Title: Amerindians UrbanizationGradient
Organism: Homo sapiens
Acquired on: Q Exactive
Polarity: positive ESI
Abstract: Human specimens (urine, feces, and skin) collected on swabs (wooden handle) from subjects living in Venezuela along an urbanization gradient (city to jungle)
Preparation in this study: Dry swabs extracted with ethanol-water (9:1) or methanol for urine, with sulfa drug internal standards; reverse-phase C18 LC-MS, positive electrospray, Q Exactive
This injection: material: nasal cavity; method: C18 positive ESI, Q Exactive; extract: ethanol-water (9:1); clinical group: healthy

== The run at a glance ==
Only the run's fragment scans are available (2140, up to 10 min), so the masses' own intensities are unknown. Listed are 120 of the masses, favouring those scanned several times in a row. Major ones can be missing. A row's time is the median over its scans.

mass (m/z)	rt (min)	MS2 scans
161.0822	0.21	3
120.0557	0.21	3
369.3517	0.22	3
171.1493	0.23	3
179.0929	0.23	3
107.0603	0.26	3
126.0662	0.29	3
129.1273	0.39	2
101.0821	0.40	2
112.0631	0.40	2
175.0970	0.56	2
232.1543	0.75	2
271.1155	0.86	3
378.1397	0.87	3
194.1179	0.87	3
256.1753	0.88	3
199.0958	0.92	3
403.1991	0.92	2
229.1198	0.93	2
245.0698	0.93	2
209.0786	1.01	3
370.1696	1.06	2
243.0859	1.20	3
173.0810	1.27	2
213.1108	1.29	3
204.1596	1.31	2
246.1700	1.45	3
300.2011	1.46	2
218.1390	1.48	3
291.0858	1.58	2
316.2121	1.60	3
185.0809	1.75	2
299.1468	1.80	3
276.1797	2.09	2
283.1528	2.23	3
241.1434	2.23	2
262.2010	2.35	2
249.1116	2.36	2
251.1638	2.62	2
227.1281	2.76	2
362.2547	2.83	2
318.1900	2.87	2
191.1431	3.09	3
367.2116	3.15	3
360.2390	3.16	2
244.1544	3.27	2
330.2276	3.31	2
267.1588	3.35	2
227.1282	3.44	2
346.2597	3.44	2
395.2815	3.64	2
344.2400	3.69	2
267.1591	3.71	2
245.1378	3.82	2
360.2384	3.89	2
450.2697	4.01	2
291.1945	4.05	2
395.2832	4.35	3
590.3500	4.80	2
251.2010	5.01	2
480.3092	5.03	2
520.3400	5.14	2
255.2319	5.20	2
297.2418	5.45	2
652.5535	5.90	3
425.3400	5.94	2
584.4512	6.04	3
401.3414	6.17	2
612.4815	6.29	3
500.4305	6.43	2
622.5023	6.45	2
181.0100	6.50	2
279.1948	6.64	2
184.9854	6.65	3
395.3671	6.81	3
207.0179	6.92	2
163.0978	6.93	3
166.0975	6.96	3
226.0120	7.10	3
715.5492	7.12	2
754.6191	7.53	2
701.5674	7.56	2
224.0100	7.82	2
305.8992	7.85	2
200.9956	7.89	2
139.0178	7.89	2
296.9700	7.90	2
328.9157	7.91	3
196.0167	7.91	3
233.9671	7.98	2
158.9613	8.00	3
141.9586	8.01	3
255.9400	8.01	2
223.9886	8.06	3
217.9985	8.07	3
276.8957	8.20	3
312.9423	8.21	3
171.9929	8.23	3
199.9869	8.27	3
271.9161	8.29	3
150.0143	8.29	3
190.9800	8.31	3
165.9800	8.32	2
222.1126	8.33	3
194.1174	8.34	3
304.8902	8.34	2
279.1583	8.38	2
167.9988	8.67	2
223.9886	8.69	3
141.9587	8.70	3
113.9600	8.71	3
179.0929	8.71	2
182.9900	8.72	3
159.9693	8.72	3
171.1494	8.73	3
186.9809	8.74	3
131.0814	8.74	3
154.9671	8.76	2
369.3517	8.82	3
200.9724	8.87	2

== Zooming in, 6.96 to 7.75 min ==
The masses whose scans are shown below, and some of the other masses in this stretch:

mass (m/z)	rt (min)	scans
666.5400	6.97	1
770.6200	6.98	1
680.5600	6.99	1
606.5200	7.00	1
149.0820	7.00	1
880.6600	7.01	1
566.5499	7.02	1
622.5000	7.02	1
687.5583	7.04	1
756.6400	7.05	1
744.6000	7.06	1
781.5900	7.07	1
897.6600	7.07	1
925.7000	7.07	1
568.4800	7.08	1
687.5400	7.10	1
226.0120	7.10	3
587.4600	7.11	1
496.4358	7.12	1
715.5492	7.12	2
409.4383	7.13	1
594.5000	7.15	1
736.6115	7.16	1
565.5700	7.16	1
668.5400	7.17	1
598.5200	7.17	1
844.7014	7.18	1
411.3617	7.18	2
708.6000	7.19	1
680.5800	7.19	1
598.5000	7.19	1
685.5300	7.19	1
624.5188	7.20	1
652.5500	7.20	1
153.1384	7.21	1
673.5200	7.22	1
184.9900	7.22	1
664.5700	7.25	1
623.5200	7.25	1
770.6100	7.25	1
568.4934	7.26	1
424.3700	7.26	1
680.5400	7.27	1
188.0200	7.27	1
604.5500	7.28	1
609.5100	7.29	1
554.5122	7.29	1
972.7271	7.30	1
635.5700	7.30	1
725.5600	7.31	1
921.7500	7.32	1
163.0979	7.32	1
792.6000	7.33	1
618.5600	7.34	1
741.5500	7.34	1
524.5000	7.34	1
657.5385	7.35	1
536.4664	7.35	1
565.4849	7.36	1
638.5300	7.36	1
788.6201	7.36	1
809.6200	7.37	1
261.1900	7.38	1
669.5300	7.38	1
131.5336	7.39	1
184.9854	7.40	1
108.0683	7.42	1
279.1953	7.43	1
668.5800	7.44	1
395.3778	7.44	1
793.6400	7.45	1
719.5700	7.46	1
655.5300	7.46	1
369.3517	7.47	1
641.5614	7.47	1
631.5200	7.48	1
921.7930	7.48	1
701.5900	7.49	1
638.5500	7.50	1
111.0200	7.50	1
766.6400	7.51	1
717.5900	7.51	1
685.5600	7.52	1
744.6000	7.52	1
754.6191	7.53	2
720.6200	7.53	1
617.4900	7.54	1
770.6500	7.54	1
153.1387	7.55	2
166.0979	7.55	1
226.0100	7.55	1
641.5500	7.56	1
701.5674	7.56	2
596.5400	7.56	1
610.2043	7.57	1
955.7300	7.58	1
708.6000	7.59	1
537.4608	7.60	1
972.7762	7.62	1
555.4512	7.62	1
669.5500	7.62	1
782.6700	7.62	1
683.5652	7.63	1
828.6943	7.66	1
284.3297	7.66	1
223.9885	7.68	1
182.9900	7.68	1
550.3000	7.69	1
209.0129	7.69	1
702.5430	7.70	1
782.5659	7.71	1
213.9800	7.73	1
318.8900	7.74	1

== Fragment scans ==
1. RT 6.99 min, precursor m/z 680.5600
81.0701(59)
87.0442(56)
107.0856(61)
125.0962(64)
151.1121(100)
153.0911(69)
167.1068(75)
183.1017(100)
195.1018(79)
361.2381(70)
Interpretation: Candidate ion formulas, none certain: C44H74NO4+ 0.60; C37H79NO7P+ 0.39. Assuming C44H74NO4+: fragments: 361.2381 C22H33O4+, 195.1018 C11H15O3+, 183.1017 C10H15O3+, 167.1068 C10H15O2+, 153.0911 C9H13O2+, 151.1121 C10H15O+, 107.0856 C8H11+, 87.0442 C4H7O2+, 81.0701 C6H9+. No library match.

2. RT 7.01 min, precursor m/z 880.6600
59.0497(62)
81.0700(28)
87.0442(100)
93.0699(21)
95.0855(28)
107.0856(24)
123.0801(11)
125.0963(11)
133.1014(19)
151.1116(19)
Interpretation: Fragments with one fitting formula: 107.0856 C8H11+, 95.0855 C7H11+, 93.0699 C7H9+, 87.0442 C4H7O2+, 81.0700 C6H9+, 59.0497 C3H7O+. No formula scored well. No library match.

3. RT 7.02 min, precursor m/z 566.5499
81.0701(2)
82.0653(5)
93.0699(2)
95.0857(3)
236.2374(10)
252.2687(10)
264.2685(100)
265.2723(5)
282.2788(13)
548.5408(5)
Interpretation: Fragments are those of a ceramide. Mass fits Cer 18:1;O2/18:0, C36H71NO3, as [M+H]+.
Assigned peaks:
  82.0653 C5H8N+
  236.2374 C16H30N+
  252.2687 C17H34N+
  264.2685 C18H34N+
  282.2788 C18H36NO+
  548.5408 C36H70NO2+ (H2O lost)

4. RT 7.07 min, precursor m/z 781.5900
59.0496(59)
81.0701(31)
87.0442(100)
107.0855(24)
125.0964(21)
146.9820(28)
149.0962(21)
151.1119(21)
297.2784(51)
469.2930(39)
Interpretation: Fragments with one fitting formula: 151.1119 C10H15O+, 149.0962 C10H13O+, 107.0855 C8H11+, 87.0442 C4H7O2+, 81.0701 C6H9+, 59.0496 C3H7O+. No formula scored well. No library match.

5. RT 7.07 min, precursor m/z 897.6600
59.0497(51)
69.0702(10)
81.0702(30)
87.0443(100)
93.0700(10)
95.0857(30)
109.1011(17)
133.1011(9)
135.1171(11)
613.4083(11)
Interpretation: Fragments with one fitting formula: 135.1171 C10H15+, 109.1011 C8H13+, 95.0857 C7H11+, 93.0700 C7H9+, 87.0443 C4H7O2+, 81.0702 C6H9+, 69.0702 C5H9+, 59.0497 C3H7O+. No formula scored well. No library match.

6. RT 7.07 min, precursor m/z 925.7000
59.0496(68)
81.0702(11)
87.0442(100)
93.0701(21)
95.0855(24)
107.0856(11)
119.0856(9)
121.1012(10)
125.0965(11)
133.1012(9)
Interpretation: Fragments with one fitting formula: 119.0856 C9H11+, 107.0856 C8H11+, 95.0855 C7H11+, 93.0701 C7H9+, 87.0442 C4H7O2+, 81.0702 C6H9+, 59.0496 C3H7O+. No formula scored well. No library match.

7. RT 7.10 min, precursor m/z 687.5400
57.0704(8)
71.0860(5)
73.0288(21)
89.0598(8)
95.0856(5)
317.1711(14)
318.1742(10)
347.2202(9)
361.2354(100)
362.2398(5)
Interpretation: Fragments with one fitting formula: 89.0598 C4H9O2+, 73.0288 C3H5O2+, 57.0704 C4H9+. No formula scored well. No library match.

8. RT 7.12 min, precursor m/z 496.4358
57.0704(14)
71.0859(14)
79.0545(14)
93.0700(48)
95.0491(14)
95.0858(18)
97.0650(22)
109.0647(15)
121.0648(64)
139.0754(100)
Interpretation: The ion is best explained as C30H58NO4+.
Assigned peaks:
  57.0704 C4H9+
  71.0859 C5H11+
  79.0545 C6H7+
  93.0700 C7H9+
  95.0491 C6H7O+
  95.0858 C7H11+
  97.0650 C6H9O+
  109.0647 C7H9O+
  121.0648 C8H9O+
  139.0754 C8H11O2+

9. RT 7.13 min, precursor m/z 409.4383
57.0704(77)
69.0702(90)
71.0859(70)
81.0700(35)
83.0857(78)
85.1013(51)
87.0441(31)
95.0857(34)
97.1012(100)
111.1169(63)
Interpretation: C28H57O+; most likely C28H56O as [M+H]+. No structure assigned. (p = 0.85).
Assigned peaks:
  57.0704 C4H9+
  69.0702 C5H9+
  71.0859 C5H11+
  81.0700 C6H9+
  83.0857 C6H11+
  85.1013 C6H13+
  95.0857 C7H11+
  97.1012 C7H13+
  111.1169 C8H15+

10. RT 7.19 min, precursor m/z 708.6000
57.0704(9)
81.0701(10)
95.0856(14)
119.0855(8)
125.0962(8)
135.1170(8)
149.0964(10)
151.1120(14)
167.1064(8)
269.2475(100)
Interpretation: Fragments with one fitting formula: 151.1120 C10H15O+, 149.0964 C10H13O+, 135.1170 C10H15+, 119.0855 C9H11+, 95.0856 C7H11+, 81.0701 C6H9+, 57.0704 C4H9+. Candidate ion formulas, none certain: C39H82NO9+ 0.17. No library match.

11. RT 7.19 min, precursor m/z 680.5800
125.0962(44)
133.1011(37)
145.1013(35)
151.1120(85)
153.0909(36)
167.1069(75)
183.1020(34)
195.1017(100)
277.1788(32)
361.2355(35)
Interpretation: Fragments with one fitting formula: 151.1120 C10H15O+, 145.1013 C11H13+. Candidate ion formulas, none certain: C41H78NO6+ 0.29. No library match.

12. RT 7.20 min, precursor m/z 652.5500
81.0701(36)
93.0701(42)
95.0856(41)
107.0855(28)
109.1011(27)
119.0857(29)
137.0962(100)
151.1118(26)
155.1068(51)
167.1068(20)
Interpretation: Ion formula probably C37H75NNaO6+. This ion alone may not settle the call. (p = 0.54).
Assigned peaks:
  81.0701 C6H9+
  93.0701 C7H9+
  95.0856 C7H11+
  107.0855 C8H11+
  109.1011 C8H13+
  119.0857 C9H11+
  137.0962 C9H13O+
  151.1118 C10H15O+
  155.1068 C9H15O2+
  167.1068 C10H15O2+

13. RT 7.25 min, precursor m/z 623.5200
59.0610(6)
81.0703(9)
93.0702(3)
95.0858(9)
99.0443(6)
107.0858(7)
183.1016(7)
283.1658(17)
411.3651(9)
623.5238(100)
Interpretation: Fragments with one fitting formula: 107.0858 C8H11+, 99.0443 C5H7O2+, 95.0858 C7H11+, 93.0702 C7H9+, 81.0703 C6H9+, 59.0610 C2H7N2+. No formula scored well. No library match.

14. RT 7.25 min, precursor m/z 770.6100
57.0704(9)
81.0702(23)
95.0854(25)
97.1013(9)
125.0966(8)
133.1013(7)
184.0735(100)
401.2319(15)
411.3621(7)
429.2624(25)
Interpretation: Level 3: PC O-36:3 | C44H84NO7P | [M+H]+. Only the total of carbons and double bonds is known.
Assigned peaks:
  57.0704 C4H9+
  81.0702 C6H9+
  95.0854 C7H11+
  97.1013 C7H13+
  184.0735 C5H15NO4P+
  411.3621 C29H47O+
  429.2624 C22H40NO5P+•

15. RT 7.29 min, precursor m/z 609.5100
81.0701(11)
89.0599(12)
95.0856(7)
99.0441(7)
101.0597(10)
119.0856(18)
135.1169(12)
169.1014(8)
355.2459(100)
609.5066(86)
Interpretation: Fragments with one fitting formula: 169.1014 C13H13+, 135.1169 C10H15+, 119.0856 C9H11+, 101.0597 C5H9O2+, 99.0441 C5H7O2+, 95.0856 C7H11+, 89.0599 C4H9O2+, 81.0701 C6H9+. No formula scored well. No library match.

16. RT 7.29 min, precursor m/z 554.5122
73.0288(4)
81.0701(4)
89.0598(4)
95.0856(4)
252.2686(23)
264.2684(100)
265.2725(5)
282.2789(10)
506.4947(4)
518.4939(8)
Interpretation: C34H68NO4+; most likely C34H67NO4 as [M+H]+. No structure assigned. (p = 0.97).
Assigned peaks:
  73.0288 C3H5O2+
  252.2686 C17H34N+
  264.2684 C18H34N+
  282.2789 C18H36NO+
  506.4947 C33H64NO2+ (CH4O2 lost)
  518.4939 C34H64NO2+ (2 H2O lost)

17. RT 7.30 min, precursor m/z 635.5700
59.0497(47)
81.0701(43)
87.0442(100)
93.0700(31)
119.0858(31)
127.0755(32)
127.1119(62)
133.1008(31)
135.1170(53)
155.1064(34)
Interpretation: Fragments with one fitting formula: 135.1170 C10H15+, 127.1119 C8H15O+, 127.0755 C7H11O2+, 119.0858 C9H11+, 93.0700 C7H9+, 87.0442 C4H7O2+, 81.0701 C6H9+, 59.0497 C3H7O+. Candidate ion formulas, none certain: C39H75N2O4+ 0.18. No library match.

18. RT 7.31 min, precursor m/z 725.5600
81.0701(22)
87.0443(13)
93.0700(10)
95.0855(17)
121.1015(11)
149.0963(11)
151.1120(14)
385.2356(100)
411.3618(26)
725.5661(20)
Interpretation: Fragments with one fitting formula: 151.1120 C10H15O+, 149.0963 C10H13O+, 95.0855 C7H11+, 93.0700 C7H9+, 87.0443 C4H7O2+, 81.0701 C6H9+. No formula scored well. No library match.

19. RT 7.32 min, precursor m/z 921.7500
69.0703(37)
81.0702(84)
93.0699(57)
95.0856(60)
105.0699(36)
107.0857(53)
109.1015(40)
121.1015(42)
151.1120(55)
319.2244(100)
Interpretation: Ion formula probably C57H102NaO7+.
Assigned peaks:
  69.0703 C5H9+
  81.0702 C6H9+
  93.0699 C7H9+
  95.0856 C7H11+
  105.0699 C8H9+
  107.0857 C8H11+
  109.1015 C8H13+
  151.1120 C10H15O+
  319.2244 C18H32NaO3+

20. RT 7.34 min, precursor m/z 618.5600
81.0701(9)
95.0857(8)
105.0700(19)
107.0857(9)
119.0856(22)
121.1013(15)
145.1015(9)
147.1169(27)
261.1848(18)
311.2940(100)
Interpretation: Fragments with one fitting formula: 147.1169 C11H15+, 145.1015 C11H13+, 119.0856 C9H11+, 107.0857 C8H11+, 105.0700 C8H9+, 95.0857 C7H11+, 81.0701 C6H9+. No formula scored well. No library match.

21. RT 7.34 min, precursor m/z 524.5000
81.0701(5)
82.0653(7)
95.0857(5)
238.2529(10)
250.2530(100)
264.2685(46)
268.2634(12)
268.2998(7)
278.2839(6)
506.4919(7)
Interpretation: Fragments with one fitting formula: 82.0653 C5H8N+, 81.0701 C6H9+. No formula scored well. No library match.

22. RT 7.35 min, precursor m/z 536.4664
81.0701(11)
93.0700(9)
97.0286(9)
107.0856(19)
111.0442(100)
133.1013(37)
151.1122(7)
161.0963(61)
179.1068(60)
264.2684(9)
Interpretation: Ion formula probably C33H62NO4+. (p = 0.75).
Assigned peaks:
  81.0701 C6H9+
  93.0700 C7H9+
  97.0286 C5H5O2+
  107.0856 C8H11+
  111.0442 C6H7O2+
  151.1122 C10H15O+
  161.0963 C11H13O+
  179.1068 C11H15O2+
  264.2684 C18H34N+

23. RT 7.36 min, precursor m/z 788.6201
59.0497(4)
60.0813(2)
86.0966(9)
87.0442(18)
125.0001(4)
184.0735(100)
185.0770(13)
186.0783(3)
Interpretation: Lipid: PC 36:1 (C44H86NO8P, [M+H]+). Only the total of carbons and double bonds is known.
Assigned peaks:
  86.0966 C5H12N+
  87.0442 C4H7O2+
  125.0001 C2H6O4P+
  184.0735 C5H15NO4P+

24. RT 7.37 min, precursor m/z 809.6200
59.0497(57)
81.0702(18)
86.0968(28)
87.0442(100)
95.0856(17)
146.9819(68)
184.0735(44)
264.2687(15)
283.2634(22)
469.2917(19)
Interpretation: Fragments with one fitting formula: 95.0856 C7H11+, 87.0442 C4H7O2+, 86.0968 C5H12N+, 81.0702 C6H9+, 59.0497 C3H7O+. No formula scored well. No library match.

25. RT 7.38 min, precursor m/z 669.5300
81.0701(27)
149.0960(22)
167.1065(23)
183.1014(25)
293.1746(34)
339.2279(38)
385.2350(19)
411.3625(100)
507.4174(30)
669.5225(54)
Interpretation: Fragments with one fitting formula: 149.0960 C10H13O+, 81.0701 C6H9+. No formula scored well. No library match.

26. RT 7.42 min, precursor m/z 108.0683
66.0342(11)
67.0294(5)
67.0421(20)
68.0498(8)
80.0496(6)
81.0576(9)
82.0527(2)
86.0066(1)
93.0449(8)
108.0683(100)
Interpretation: Losses from the precursor: HCN to 81.0576. Fragments with one fitting formula: 93.0449 C5H5N2+, 80.0496 C5H6N+, 68.0498 C4H6N+, 67.0294 C3H3N2+, 66.0342 C4H4N+. No formula scored well. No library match.

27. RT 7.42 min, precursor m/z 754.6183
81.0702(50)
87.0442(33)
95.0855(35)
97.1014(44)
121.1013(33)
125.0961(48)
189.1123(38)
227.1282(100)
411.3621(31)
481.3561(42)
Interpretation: Candidate ion formulas, none certain: C44H84NO8+ 0.87. The first would be C44H83NO8 as [M+H]+. Assuming C44H84NO8+: peaks explained: 411.3621 C29H47O+, 227.1282 C12H19O4+, 189.1123 C9H17O4+, 97.1014 C7H13+, 95.0855 C7H11+, 87.0442 C4H7O2+, 81.0702 C6H9+. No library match.

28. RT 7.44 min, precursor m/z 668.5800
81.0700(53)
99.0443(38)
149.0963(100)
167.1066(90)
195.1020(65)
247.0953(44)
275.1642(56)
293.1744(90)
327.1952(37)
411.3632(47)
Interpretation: Fragments with one fitting formula: 149.0963 C10H13O+, 99.0443 C5H7O2+, 81.0700 C6H9+. Candidate ion formulas, none certain: C40H78NO6+ 0.41. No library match.

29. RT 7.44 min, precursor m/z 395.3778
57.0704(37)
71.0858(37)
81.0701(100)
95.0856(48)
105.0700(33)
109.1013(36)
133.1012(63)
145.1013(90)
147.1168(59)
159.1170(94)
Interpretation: Fragments with one fitting formula: 159.1170 C12H15+, 147.1168 C11H15+, 145.1013 C11H13+, 109.1013 C8H13+, 105.0700 C8H9+, 95.0856 C7H11+, 81.0701 C6H9+, 71.0858 C5H11+, 57.0704 C4H9+. No formula scored well. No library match.

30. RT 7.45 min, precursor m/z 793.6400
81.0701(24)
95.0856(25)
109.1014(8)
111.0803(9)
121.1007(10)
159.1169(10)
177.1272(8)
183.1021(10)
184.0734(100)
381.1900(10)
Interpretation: Fragments with one fitting formula: 159.1169 C12H15+, 109.1014 C8H13+, 95.0856 C7H11+, 81.0701 C6H9+. No formula scored well. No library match.

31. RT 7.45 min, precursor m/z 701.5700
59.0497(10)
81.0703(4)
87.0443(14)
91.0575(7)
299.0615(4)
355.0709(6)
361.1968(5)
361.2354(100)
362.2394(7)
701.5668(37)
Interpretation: Ion formula probably C42H78NaO6+. This ion alone may not settle the call. (p = 0.56).
Assigned peaks:
  59.0497 C3H7O+
  81.0703 C6H9+
  87.0443 C4H7O2+
  361.2354 C20H34NaO4+
  701.5668 C42H78NaO6+ precursor

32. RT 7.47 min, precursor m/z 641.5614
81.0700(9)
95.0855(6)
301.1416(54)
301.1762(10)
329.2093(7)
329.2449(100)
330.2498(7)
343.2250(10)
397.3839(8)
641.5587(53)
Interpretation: Fragments with one fitting formula: 95.0855 C7H11+, 81.0700 C6H9+. No formula scored well. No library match.

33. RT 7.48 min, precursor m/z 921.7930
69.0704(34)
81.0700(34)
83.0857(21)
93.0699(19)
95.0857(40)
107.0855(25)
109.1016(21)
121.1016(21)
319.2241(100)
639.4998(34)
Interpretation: Fragments with one fitting formula: 109.1016 C8H13+, 107.0855 C8H11+, 95.0857 C7H11+, 93.0699 C7H9+, 83.0857 C6H11+, 81.0700 C6H9+, 69.0704 C5H9+. No formula scored well. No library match.

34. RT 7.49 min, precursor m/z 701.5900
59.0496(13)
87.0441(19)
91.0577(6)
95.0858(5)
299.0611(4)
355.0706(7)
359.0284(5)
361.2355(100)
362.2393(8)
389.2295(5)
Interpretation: Fragments with one fitting formula: 87.0441 C4H7O2+, 59.0496 C3H7O+. No formula scored well. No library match.

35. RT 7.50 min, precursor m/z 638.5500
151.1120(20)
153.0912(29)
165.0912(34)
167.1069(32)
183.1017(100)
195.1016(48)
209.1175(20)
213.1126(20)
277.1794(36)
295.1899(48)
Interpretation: Fragments with one fitting formula: 151.1120 C10H15O+. No formula scored well. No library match.

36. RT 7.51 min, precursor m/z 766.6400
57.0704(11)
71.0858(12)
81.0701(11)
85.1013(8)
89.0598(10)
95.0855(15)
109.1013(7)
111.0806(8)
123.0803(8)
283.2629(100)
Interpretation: Fragments with one fitting formula: 111.0806 C7H11O+, 109.1013 C8H13+, 95.0855 C7H11+, 89.0598 C4H9O2+, 85.1013 C6H13+, 81.0701 C6H9+, 71.0858 C5H11+, 57.0704 C4H9+. No formula scored well. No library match.

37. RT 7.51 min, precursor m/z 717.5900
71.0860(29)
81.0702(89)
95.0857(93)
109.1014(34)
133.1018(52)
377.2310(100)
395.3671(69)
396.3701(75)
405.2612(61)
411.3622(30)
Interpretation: Candidate ion formulas, none certain: C40H82N2O6P+ 0.61. The first would be C40H81N2O6P as [M+H]+. Assuming C40H82N2O6P+: peaks explained: 109.1014 C8H13+, 95.0857 C7H11+, 81.0702 C6H9+, 71.0860 C5H11+. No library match.

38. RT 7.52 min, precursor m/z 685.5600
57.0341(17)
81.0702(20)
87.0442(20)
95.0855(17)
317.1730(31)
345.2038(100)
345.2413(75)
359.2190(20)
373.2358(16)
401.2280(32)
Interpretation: Fragments with one fitting formula: 95.0855 C7H11+, 87.0442 C4H7O2+, 81.0702 C6H9+, 57.0341 C3H5O+. No formula scored well. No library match.

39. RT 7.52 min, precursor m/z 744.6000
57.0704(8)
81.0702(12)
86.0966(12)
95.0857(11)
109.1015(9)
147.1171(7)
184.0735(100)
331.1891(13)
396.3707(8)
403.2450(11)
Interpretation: Fragments with one fitting formula: 147.1171 C11H15+, 109.1015 C8H13+, 95.0857 C7H11+, 86.0966 C5H12N+, 81.0702 C6H9+, 57.0704 C4H9+. Candidate ion formulas, none certain: C41H83N3O6P+ 0.09. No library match.

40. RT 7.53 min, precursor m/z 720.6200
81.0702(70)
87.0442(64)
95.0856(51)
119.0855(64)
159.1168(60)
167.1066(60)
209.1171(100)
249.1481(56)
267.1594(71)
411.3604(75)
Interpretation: Fragments with one fitting formula: 159.1168 C12H15+, 119.0855 C9H11+, 95.0856 C7H11+, 87.0442 C4H7O2+, 81.0702 C6H9+. No formula scored well. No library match.

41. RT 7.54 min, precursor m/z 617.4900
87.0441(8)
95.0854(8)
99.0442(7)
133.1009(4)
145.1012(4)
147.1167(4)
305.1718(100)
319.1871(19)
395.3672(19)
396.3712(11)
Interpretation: Fragments with one fitting formula: 99.0442 C5H7O2+, 95.0854 C7H11+, 87.0441 C4H7O2+. No formula scored well. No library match.

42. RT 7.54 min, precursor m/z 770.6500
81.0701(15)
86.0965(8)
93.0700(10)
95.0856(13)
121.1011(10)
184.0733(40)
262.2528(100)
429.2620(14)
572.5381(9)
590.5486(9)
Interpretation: Fragments with one fitting formula: 95.0856 C7H11+, 93.0700 C7H9+, 86.0965 C5H12N+, 81.0701 C6H9+. No formula scored well. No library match.

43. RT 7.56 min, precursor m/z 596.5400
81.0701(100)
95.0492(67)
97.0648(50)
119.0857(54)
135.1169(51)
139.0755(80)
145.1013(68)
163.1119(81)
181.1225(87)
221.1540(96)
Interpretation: Ion formula probably C40H70NO2+. (p = 0.59).
Assigned peaks:
  81.0701 C6H9+
  95.0492 C6H7O+
  97.0648 C6H9O+
  119.0857 C9H11+
  135.1169 C10H15+
  139.0755 C8H11O2+
  145.1013 C11H13+
  163.1119 C11H15O+
  181.1225 C11H17O2+
  221.1540 C14H21O2+

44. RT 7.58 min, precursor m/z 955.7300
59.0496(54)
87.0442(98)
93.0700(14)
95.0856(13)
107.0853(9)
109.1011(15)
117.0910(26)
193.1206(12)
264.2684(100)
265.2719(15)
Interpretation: Fragments with one fitting formula: 117.0910 C6H13O2+, 109.1011 C8H13+, 107.0853 C8H11+, 95.0856 C7H11+, 93.0700 C7H9+, 87.0442 C4H7O2+, 59.0496 C3H7O+. No formula scored well. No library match.

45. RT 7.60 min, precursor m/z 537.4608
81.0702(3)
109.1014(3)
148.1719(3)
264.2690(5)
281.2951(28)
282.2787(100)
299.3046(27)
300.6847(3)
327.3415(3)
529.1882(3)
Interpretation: Ion formula probably C32H61N2O4+. (p = 0.58).
Assigned peaks:
  264.2690 C18H34N+
  281.2951 C18H37N2+
  282.2787 C18H36NO+
  299.3046 C18H39N2O+

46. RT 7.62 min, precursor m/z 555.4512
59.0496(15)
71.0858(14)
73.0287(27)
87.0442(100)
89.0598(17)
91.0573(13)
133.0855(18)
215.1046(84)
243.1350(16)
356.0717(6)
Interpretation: Fragments with one fitting formula: 89.0598 C4H9O2+, 87.0442 C4H7O2+, 73.0287 C3H5O2+, 71.0858 C5H11+, 59.0496 C3H7O+. No formula scored well. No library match.

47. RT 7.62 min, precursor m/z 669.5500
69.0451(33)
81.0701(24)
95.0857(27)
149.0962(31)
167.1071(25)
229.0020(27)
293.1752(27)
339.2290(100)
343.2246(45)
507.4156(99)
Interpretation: Fragments with one fitting formula: 149.0962 C10H13O+, 95.0857 C7H11+, 81.0701 C6H9+, 69.0451 C3H5N2+. No formula scored well. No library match.

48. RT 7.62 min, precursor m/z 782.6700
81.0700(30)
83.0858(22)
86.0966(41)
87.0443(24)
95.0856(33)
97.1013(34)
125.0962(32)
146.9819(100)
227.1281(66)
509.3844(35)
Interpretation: Fragments with one fitting formula: 97.1013 C7H13+, 95.0856 C7H11+, 87.0443 C4H7O2+, 86.0966 C5H12N+, 83.0858 C6H11+, 81.0700 C6H9+. No formula scored well. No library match.

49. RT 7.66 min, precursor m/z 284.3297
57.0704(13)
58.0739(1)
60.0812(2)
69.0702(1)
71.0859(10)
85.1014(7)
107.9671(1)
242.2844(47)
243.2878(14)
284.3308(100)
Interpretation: The ion is C19H42N+. (p = 1.00).
Assigned peaks:
  57.0704 C4H9+
  60.0812 C3H10N+
  71.0859 C5H11+
  85.1014 C6H13+
  242.2844 C16H36N+ (C3H6 lost)
  284.3308 C19H42N+ precursor

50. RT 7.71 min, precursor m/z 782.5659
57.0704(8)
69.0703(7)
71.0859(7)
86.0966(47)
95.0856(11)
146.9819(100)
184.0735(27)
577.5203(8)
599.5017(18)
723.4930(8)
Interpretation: [M+Na]+ of PC 34:1, C42H82NO8P. (p = 0.93).
Assigned peaks:
  57.0704 C4H9+
  69.0703 C5H9+
  71.0859 C5H11+
  86.0966 C5H12N+
  95.0856 C7H11+
  146.9819 C2H5NaO4P+
  577.5203 C37H69O4+
  723.4930 C39H73NaO8P+ (C3H9N lost)

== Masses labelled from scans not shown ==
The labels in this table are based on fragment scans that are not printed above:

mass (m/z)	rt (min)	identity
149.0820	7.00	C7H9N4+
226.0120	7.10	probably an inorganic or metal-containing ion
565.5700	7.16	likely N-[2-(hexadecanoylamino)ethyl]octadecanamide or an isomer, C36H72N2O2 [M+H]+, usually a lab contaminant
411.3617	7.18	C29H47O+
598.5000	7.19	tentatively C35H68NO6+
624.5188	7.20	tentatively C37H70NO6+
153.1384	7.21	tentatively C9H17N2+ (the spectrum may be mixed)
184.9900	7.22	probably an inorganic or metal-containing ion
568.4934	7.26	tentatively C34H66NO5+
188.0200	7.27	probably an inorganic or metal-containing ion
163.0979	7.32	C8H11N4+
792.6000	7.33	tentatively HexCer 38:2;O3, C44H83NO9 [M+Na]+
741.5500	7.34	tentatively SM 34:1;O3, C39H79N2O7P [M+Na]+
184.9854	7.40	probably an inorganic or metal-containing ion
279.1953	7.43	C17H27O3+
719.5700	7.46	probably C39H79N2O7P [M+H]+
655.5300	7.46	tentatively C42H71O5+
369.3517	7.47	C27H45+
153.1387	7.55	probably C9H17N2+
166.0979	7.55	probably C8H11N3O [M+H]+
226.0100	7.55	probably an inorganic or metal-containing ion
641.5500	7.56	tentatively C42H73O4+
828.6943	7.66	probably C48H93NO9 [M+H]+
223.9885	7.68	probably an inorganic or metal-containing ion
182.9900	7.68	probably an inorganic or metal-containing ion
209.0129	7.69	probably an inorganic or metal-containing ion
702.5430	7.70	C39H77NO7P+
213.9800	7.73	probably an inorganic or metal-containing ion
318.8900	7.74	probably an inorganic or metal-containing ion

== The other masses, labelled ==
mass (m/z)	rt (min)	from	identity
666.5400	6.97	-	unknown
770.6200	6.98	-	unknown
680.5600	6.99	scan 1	unknown
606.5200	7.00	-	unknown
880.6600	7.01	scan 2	unknown
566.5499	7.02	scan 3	Cer 18:1;O2/18:0, C36H71NO3 [M+H]+
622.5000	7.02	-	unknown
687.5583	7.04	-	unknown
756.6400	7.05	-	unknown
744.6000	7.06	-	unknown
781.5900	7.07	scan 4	unknown
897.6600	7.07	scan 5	unknown
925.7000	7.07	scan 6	unknown
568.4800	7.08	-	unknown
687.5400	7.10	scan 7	unknown
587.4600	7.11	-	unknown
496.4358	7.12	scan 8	C30H58NO4+
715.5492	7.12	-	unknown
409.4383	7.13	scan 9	probably C28H56O [M+H]+
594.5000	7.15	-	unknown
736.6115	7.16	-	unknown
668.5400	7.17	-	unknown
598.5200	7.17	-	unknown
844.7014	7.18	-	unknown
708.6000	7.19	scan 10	unknown
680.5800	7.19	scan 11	unknown
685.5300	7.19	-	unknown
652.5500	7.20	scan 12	tentatively C37H75NNaO6+
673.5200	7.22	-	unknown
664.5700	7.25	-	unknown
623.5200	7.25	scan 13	unknown
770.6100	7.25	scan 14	PC O-36:3, C44H84NO7P [M+H]+
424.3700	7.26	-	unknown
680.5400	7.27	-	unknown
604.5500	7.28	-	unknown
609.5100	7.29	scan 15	unknown
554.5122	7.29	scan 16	probably C34H67NO4 [M+H]+
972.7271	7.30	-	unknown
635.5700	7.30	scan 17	unknown
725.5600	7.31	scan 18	unknown
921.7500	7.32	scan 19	tentatively C57H102NaO7+
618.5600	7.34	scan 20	unknown
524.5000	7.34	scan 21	unknown
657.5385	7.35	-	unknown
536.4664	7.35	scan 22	tentatively C33H62NO4+
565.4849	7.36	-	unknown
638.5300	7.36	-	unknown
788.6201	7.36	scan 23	PC 36:1, C44H86NO8P [M+H]+
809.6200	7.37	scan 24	unknown
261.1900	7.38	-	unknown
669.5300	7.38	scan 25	unknown
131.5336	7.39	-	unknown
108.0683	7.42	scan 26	unknown
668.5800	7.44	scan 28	unknown
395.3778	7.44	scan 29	unknown
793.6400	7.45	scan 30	unknown
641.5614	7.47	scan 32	unknown
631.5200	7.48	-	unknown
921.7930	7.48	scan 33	unknown
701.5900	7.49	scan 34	unknown
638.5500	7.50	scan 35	unknown
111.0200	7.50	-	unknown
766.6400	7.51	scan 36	unknown
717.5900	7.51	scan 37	unknown
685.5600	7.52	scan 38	unknown
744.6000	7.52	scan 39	unknown
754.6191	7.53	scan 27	unknown
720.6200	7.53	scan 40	unknown
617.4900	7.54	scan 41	unknown
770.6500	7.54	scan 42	unknown
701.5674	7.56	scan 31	tentatively C42H78NaO6+
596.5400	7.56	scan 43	tentatively C40H70NO2+
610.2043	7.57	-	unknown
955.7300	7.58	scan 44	unknown
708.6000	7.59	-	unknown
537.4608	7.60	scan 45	tentatively C32H61N2O4+
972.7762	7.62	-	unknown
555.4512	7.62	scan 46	unknown
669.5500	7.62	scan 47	unknown
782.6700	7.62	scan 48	unknown
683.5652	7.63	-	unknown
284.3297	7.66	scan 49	C19H42N+
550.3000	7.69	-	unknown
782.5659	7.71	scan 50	PC 34:1, C42H82NO8P [M+Na]+